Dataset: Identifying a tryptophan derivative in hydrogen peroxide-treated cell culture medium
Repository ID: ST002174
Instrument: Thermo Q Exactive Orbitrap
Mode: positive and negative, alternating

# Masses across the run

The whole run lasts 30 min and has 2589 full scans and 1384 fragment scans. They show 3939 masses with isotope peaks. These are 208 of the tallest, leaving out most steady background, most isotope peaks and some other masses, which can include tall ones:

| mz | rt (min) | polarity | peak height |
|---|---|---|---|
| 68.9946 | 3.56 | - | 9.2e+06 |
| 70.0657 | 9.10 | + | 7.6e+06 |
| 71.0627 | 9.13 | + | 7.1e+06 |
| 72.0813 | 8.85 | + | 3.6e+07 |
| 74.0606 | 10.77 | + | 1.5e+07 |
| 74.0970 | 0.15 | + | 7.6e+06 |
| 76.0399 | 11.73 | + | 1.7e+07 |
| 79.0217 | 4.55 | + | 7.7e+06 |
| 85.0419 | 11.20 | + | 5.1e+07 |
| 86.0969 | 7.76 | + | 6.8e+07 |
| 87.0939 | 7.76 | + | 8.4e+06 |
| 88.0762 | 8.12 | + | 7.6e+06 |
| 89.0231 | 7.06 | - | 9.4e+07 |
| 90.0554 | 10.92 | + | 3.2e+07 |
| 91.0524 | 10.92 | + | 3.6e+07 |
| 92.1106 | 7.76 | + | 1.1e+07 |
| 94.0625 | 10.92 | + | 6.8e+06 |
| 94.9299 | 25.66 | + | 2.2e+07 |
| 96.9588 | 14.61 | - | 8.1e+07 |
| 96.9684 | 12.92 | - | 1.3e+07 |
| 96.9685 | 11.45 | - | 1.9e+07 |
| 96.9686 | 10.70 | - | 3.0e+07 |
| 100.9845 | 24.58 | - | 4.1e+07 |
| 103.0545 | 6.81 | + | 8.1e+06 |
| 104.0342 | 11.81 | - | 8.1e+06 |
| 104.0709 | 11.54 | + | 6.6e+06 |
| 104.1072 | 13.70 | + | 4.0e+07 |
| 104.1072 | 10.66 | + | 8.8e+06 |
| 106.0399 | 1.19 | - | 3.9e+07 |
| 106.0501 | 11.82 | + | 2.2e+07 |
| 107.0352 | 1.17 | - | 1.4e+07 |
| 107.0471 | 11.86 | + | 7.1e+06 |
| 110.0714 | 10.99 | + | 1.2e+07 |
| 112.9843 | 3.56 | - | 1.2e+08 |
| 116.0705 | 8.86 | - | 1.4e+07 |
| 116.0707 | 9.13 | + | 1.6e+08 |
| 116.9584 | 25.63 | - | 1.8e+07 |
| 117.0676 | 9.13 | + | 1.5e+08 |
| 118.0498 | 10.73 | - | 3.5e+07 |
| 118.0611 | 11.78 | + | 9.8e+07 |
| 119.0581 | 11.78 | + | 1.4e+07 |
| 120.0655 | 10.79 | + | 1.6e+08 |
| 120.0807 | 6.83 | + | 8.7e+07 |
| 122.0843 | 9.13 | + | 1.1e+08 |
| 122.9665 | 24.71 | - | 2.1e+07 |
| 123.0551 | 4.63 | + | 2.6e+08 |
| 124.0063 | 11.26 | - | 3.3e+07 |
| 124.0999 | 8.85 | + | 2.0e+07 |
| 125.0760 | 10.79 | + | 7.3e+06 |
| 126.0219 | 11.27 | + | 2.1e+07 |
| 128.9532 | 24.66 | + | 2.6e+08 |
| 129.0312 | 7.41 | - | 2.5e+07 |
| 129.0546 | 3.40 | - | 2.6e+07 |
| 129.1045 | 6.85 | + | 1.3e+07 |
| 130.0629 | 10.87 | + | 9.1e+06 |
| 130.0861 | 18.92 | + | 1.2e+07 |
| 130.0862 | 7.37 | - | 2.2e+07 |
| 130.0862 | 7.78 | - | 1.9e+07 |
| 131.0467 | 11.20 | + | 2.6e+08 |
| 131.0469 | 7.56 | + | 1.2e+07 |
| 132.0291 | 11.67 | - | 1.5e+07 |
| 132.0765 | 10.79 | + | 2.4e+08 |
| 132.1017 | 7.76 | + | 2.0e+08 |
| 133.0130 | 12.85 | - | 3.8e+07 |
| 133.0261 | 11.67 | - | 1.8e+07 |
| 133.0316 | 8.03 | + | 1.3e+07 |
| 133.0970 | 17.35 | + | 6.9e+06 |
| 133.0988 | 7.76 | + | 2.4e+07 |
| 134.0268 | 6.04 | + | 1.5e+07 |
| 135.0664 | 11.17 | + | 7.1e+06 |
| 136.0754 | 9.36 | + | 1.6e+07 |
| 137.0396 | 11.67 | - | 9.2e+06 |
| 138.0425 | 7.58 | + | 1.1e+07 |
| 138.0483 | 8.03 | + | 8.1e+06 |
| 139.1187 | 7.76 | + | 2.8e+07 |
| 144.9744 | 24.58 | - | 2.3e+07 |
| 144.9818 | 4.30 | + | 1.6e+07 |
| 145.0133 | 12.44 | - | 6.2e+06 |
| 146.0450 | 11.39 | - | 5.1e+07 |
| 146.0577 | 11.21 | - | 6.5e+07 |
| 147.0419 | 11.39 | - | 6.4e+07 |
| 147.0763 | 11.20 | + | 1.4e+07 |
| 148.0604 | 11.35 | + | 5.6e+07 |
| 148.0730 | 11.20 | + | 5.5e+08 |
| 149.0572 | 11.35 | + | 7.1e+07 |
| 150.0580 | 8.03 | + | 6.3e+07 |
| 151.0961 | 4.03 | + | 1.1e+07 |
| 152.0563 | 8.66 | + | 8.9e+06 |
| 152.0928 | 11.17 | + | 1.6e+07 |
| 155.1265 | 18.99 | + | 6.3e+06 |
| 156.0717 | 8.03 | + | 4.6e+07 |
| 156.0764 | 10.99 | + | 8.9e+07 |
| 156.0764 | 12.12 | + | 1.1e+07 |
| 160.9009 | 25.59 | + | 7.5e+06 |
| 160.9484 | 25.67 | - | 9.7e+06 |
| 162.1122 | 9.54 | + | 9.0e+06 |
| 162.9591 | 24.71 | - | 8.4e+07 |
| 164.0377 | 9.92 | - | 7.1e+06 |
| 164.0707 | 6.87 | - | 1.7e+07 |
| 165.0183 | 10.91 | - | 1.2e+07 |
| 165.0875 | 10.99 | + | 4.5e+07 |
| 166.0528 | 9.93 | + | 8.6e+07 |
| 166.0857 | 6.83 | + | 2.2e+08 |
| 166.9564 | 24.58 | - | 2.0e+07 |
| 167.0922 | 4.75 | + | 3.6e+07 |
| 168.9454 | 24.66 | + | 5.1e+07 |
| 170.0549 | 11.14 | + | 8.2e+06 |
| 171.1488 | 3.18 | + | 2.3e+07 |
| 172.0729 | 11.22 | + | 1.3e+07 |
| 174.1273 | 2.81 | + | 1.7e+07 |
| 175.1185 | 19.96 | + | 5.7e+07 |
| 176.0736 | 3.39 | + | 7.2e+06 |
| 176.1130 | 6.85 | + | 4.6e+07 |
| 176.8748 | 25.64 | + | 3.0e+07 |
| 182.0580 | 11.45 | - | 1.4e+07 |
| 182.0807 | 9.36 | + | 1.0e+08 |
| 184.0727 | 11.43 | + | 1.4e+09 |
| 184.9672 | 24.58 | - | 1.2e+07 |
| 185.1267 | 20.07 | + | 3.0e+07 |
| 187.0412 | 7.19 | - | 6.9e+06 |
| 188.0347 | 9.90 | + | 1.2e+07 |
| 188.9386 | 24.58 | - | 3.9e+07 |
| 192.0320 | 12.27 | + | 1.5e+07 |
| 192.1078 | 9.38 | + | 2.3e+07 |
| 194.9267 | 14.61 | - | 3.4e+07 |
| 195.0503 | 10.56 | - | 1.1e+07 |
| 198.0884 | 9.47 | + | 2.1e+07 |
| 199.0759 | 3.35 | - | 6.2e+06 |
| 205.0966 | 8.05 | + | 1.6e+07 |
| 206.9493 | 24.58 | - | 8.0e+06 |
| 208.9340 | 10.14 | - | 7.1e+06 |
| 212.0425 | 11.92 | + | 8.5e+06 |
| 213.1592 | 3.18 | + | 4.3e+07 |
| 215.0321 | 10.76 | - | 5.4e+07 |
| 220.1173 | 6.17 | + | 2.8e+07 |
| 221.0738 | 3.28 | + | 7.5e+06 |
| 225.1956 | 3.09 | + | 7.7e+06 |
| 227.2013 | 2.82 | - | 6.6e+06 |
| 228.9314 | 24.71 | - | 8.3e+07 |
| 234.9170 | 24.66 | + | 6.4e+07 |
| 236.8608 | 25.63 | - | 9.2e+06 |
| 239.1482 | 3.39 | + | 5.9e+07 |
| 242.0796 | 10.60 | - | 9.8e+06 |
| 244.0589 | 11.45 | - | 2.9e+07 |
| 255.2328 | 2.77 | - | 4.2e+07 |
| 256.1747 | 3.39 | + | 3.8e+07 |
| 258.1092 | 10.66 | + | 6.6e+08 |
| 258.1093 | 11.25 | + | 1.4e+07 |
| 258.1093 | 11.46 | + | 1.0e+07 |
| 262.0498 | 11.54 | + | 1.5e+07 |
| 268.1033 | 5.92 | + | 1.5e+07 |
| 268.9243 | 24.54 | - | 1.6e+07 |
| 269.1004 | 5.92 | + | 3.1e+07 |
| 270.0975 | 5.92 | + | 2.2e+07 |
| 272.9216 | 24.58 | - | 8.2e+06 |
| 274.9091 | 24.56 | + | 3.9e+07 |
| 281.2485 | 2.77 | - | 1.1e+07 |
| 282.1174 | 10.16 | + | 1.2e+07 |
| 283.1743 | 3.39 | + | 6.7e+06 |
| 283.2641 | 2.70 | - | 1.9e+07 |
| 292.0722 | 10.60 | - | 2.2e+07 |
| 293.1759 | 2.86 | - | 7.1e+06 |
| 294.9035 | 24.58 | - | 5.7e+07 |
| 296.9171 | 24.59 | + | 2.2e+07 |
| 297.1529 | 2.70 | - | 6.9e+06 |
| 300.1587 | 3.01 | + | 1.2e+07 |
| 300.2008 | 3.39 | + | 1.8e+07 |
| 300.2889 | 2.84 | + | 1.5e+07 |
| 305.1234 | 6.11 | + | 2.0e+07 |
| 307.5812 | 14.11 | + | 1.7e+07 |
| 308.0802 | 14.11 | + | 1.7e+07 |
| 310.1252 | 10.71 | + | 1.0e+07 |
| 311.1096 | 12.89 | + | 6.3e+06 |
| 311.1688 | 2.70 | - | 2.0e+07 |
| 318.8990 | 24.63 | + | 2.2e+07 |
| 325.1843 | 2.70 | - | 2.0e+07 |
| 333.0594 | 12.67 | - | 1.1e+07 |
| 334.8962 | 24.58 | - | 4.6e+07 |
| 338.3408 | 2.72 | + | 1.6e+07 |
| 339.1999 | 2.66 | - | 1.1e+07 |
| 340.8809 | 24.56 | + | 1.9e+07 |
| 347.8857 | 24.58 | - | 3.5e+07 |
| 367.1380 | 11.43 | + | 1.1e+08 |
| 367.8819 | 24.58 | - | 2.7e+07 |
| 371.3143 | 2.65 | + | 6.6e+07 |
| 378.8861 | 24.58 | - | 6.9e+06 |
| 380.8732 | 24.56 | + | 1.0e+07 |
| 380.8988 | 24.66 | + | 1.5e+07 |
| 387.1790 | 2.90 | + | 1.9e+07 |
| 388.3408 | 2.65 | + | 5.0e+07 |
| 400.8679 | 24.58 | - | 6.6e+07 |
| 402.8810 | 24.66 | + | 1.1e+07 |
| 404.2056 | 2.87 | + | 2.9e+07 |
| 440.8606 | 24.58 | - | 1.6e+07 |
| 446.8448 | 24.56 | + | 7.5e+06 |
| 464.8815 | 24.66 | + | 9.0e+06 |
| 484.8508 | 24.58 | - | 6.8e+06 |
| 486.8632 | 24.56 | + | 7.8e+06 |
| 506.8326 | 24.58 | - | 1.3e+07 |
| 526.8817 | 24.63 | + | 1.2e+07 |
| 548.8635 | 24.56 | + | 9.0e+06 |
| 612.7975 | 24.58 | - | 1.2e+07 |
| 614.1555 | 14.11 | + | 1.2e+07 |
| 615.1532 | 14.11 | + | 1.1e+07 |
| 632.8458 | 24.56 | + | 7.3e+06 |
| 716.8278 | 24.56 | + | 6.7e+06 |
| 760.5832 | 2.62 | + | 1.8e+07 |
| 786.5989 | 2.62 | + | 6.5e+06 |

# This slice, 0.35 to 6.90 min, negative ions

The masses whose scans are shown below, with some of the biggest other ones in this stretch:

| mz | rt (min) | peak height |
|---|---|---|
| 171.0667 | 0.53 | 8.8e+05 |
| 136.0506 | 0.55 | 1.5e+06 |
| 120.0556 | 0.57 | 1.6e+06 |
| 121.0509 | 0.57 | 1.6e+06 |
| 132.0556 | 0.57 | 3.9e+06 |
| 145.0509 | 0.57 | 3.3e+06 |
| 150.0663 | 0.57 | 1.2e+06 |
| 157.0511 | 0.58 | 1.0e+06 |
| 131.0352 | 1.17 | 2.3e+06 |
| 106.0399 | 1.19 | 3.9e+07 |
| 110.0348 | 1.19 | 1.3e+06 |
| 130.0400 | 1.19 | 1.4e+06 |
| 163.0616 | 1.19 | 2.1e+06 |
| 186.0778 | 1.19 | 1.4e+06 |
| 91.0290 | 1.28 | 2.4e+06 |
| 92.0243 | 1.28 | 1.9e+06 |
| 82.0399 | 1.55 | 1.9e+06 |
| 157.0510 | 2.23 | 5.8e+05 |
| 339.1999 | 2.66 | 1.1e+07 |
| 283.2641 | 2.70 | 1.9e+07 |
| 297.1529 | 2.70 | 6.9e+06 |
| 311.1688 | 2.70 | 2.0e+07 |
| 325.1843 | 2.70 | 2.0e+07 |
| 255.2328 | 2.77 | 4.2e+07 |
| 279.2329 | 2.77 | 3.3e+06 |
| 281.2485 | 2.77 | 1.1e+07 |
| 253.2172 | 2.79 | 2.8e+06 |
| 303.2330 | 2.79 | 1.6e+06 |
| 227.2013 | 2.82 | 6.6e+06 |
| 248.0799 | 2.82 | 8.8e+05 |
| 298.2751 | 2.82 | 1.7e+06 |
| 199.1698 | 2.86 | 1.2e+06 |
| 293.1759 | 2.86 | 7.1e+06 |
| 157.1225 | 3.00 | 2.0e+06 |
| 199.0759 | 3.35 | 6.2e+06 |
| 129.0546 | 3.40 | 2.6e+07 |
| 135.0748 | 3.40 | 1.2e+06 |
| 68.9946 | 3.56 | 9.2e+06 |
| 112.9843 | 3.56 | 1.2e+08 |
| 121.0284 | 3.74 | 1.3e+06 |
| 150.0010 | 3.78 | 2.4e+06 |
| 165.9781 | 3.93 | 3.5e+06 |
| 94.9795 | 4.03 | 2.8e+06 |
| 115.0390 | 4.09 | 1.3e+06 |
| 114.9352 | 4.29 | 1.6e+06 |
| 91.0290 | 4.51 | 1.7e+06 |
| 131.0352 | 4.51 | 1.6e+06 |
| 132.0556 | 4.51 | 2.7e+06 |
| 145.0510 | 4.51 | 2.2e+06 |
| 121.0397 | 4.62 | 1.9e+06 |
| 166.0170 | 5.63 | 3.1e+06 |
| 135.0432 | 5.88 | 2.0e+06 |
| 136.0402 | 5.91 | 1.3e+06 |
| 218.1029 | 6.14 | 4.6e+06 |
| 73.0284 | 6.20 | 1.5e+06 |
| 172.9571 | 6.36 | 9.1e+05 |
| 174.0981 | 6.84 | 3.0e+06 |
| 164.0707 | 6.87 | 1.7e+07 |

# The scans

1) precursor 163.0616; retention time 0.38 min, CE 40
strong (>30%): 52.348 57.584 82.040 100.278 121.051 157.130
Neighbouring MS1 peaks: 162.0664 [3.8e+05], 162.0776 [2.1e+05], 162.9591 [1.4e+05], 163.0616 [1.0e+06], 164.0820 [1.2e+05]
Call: Composition C7H7N4O-; not identified further. A better scan would help confirm this.

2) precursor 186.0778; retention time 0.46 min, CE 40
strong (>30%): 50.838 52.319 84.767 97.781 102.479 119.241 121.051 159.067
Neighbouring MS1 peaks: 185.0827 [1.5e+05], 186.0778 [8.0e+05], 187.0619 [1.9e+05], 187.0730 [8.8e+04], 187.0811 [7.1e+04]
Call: Composition C9H8N5-; not identified further. A better scan would help confirm this. Some main peaks are unassigned, so the spectrum may be mixed.

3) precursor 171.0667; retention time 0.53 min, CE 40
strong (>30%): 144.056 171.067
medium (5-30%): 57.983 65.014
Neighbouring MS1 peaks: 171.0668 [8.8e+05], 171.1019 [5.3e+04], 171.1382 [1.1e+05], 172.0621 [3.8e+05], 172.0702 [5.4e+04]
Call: Composition C9H7N4-; not identified further. A better scan would help confirm this.

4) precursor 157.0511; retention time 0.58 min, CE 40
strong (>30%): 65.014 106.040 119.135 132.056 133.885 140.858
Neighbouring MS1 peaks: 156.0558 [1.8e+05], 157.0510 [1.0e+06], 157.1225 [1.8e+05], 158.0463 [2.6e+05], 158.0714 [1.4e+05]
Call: Ion formula probably C8H5N4-. A better scan would help confirm this. Some main peaks are unassigned, so the spectrum may be mixed.

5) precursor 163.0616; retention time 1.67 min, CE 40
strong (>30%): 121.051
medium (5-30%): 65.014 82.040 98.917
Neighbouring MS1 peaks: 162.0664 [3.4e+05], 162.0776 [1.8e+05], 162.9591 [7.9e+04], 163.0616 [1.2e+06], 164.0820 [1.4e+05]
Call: Composition C7H7N4O-; not identified further. A better scan would help confirm this.

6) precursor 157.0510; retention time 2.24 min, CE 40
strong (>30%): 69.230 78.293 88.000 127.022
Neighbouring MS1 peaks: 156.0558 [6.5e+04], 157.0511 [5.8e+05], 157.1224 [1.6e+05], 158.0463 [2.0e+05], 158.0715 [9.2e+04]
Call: Ion formula probably C8H5N4-. A better scan would help confirm this. Some main peaks are unassigned, so the spectrum may be mixed.

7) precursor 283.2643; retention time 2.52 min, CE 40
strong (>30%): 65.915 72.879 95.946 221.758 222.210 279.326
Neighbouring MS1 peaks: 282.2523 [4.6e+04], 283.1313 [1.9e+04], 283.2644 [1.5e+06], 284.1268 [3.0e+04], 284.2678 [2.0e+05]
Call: Ion formula probably C18H35O2-. A better scan would help confirm this. Some main peaks are unassigned, so the spectrum may be mixed.

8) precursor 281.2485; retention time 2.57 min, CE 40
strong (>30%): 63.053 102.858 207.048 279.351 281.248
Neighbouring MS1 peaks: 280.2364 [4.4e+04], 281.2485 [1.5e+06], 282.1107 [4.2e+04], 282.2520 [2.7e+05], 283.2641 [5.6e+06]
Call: Ion formula probably C18H33O2-. Some main peaks are unassigned, so the spectrum may be mixed.

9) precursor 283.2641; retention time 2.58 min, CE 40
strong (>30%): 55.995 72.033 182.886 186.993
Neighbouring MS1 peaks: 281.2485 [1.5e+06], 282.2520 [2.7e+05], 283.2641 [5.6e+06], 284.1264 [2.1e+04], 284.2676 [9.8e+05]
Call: Ion formula probably C18H35O2-. Some main peaks are unassigned, so the spectrum may be mixed.

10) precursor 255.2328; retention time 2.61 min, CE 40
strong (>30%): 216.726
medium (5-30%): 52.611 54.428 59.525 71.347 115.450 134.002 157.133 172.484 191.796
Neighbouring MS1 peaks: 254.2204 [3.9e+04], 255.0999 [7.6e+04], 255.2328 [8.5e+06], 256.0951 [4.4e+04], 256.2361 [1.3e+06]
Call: Ion formula probably C16H31O2-. Some main peaks are unassigned, so the spectrum may be mixed.

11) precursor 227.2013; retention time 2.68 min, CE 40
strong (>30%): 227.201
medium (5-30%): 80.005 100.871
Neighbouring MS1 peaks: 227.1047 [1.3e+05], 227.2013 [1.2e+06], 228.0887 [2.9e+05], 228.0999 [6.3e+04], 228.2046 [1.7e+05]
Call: Composition C14H27O2-; not identified further. A better scan would help confirm this.

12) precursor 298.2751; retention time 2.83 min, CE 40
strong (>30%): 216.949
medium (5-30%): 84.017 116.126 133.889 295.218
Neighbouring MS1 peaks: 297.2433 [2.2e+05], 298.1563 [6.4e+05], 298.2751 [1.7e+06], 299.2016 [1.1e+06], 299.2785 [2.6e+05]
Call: Ion formula probably C18H36NO2-. Some main peaks are unassigned, so the spectrum may be mixed.

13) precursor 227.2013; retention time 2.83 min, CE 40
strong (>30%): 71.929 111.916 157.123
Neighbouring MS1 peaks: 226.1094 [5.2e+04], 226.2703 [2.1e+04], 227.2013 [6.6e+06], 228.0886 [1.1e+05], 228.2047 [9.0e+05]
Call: Likely formula C14H28O2 ([M-H]-, ion C14H27O2-).

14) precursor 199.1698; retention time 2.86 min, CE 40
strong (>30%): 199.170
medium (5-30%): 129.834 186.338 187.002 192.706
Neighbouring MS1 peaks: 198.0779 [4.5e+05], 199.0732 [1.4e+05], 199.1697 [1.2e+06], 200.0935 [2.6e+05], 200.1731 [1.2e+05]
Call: Composition C12H23O2-; not identified further. A better scan would help confirm this.

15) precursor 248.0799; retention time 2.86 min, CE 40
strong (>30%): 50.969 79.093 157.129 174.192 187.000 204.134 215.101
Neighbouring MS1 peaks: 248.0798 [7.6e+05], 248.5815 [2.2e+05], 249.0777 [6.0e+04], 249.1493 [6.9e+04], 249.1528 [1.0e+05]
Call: Reads as multiply charged ion. Another ion of the same compound would help confirm this.

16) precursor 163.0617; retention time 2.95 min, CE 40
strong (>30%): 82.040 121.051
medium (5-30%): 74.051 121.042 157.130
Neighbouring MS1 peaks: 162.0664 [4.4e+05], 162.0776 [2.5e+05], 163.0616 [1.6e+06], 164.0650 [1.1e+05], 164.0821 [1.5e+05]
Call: Composition C7H7N4O-; not identified further. A better scan would help confirm this.

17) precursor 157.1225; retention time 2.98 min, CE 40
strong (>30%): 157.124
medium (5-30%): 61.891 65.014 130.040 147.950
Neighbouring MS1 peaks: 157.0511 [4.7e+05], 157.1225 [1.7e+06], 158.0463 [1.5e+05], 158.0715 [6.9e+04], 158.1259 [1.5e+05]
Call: Composition C9H17O2-; not identified further. A better scan would help confirm this.

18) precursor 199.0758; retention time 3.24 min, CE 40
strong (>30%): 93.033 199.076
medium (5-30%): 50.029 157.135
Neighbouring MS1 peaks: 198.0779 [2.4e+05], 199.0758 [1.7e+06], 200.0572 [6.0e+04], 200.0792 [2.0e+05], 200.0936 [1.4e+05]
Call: Composition C13H11O2-; not identified further. A better scan would help confirm this.

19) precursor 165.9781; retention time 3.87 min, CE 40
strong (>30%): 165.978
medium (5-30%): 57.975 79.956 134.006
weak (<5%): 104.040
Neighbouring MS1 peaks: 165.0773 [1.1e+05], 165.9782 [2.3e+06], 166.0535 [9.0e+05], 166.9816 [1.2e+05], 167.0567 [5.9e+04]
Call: Composition C7H4NS2-; not identified further. A better scan would help confirm this.

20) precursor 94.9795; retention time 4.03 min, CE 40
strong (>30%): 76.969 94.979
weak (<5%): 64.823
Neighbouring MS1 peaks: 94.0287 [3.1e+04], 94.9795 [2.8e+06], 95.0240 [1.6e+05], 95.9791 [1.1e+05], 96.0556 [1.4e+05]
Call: Reads as inorganic or metal-containing ion. A better scan would help confirm this.

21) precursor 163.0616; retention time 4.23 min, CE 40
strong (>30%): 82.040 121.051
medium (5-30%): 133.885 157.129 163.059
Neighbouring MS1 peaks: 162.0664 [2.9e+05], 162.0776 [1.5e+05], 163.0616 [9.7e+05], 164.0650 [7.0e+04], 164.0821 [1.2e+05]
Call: Composition C7H7N4O-; not identified further. A better scan would help confirm this.

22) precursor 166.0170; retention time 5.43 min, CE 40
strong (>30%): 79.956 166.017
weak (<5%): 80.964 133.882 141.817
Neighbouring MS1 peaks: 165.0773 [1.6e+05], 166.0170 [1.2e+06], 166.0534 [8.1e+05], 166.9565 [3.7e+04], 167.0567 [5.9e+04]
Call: Reads as inorganic or metal-containing ion.

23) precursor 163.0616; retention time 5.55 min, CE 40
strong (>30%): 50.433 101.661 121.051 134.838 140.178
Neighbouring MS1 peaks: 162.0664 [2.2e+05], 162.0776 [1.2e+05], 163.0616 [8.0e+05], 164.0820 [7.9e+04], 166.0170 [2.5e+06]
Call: Composition C7H7N4O-; not identified further. A better scan would help confirm this. Some main peaks are unassigned, so the spectrum may be mixed.

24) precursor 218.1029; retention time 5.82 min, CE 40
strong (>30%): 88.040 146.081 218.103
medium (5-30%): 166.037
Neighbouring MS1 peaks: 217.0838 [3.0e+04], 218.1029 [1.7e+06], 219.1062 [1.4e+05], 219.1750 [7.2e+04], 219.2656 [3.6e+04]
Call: Likely formula C9H17NO5 ([M-H]-, ion C9H16NO5-).

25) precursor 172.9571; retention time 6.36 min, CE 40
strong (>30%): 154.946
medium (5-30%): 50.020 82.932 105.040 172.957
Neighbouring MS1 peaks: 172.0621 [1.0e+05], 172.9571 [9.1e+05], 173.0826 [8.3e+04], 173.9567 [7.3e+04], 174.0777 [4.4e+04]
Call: Reads as inorganic or metal-containing ion.

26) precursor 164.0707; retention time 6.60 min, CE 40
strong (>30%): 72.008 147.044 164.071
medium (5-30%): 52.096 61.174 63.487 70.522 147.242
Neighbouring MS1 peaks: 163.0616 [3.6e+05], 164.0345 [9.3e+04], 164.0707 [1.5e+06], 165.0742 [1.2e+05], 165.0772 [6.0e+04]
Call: Ion formula probably C9H10NO2-. A better scan would help confirm this.

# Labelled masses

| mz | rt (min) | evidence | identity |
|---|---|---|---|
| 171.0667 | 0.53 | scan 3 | probably C9H7N4- |
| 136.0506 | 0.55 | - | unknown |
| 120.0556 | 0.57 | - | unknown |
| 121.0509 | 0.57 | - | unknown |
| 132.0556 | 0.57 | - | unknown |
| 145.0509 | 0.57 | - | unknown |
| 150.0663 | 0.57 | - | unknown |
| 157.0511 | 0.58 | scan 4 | tentatively C8H5N4- (the spectrum may be mixed) |
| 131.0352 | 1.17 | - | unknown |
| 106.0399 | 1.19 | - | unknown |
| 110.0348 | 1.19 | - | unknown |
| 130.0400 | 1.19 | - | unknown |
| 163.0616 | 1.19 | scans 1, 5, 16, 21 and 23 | probably C7H7N4O- |
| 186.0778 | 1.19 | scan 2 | probably C9H8N5- (the spectrum may be mixed) |
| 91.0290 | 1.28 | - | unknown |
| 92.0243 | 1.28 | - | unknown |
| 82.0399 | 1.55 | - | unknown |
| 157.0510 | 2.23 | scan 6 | tentatively C8H5N4- (the spectrum may be mixed) |
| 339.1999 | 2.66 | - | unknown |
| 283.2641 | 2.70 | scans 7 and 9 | tentatively C18H35O2- (the spectrum may be mixed) |
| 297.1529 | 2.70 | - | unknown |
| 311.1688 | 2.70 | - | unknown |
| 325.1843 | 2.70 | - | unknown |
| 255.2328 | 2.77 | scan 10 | tentatively C16H31O2- (the spectrum may be mixed) |
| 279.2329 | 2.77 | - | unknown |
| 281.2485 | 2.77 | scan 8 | tentatively C18H33O2- (the spectrum may be mixed) |
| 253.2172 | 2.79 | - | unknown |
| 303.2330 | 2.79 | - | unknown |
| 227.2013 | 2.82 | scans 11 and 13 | probably C14H28O2 [M-H]- |
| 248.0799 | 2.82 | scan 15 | probably a multiply charged ion |
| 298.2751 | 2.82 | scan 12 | tentatively C18H36NO2- (the spectrum may be mixed) |
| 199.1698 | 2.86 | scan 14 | probably C12H23O2- |
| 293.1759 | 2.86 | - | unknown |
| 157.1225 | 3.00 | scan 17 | probably C9H17O2- |
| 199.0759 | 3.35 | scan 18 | probably C13H11O2- |
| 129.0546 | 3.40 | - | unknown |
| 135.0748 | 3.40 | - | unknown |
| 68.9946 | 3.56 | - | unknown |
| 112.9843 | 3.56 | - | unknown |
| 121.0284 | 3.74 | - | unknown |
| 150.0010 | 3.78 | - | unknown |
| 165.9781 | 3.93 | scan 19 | probably C7H4NS2- |
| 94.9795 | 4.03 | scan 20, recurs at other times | probably an inorganic or metal-containing ion (perhaps background, or a peak's tail) |
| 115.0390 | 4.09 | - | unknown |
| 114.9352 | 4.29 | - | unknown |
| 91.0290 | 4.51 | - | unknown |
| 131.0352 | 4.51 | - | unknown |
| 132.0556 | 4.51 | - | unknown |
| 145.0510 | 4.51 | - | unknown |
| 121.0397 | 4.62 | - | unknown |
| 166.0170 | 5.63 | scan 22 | probably an inorganic or metal-containing ion |
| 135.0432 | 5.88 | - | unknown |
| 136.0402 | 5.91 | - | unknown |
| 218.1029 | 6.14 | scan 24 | probably C9H17NO5 [M-H]- |
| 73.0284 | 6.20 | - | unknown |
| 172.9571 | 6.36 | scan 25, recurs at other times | probably an inorganic or metal-containing ion (perhaps background, or a peak's tail) |
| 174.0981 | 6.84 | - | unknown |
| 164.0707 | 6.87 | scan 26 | tentatively C9H10NO2- |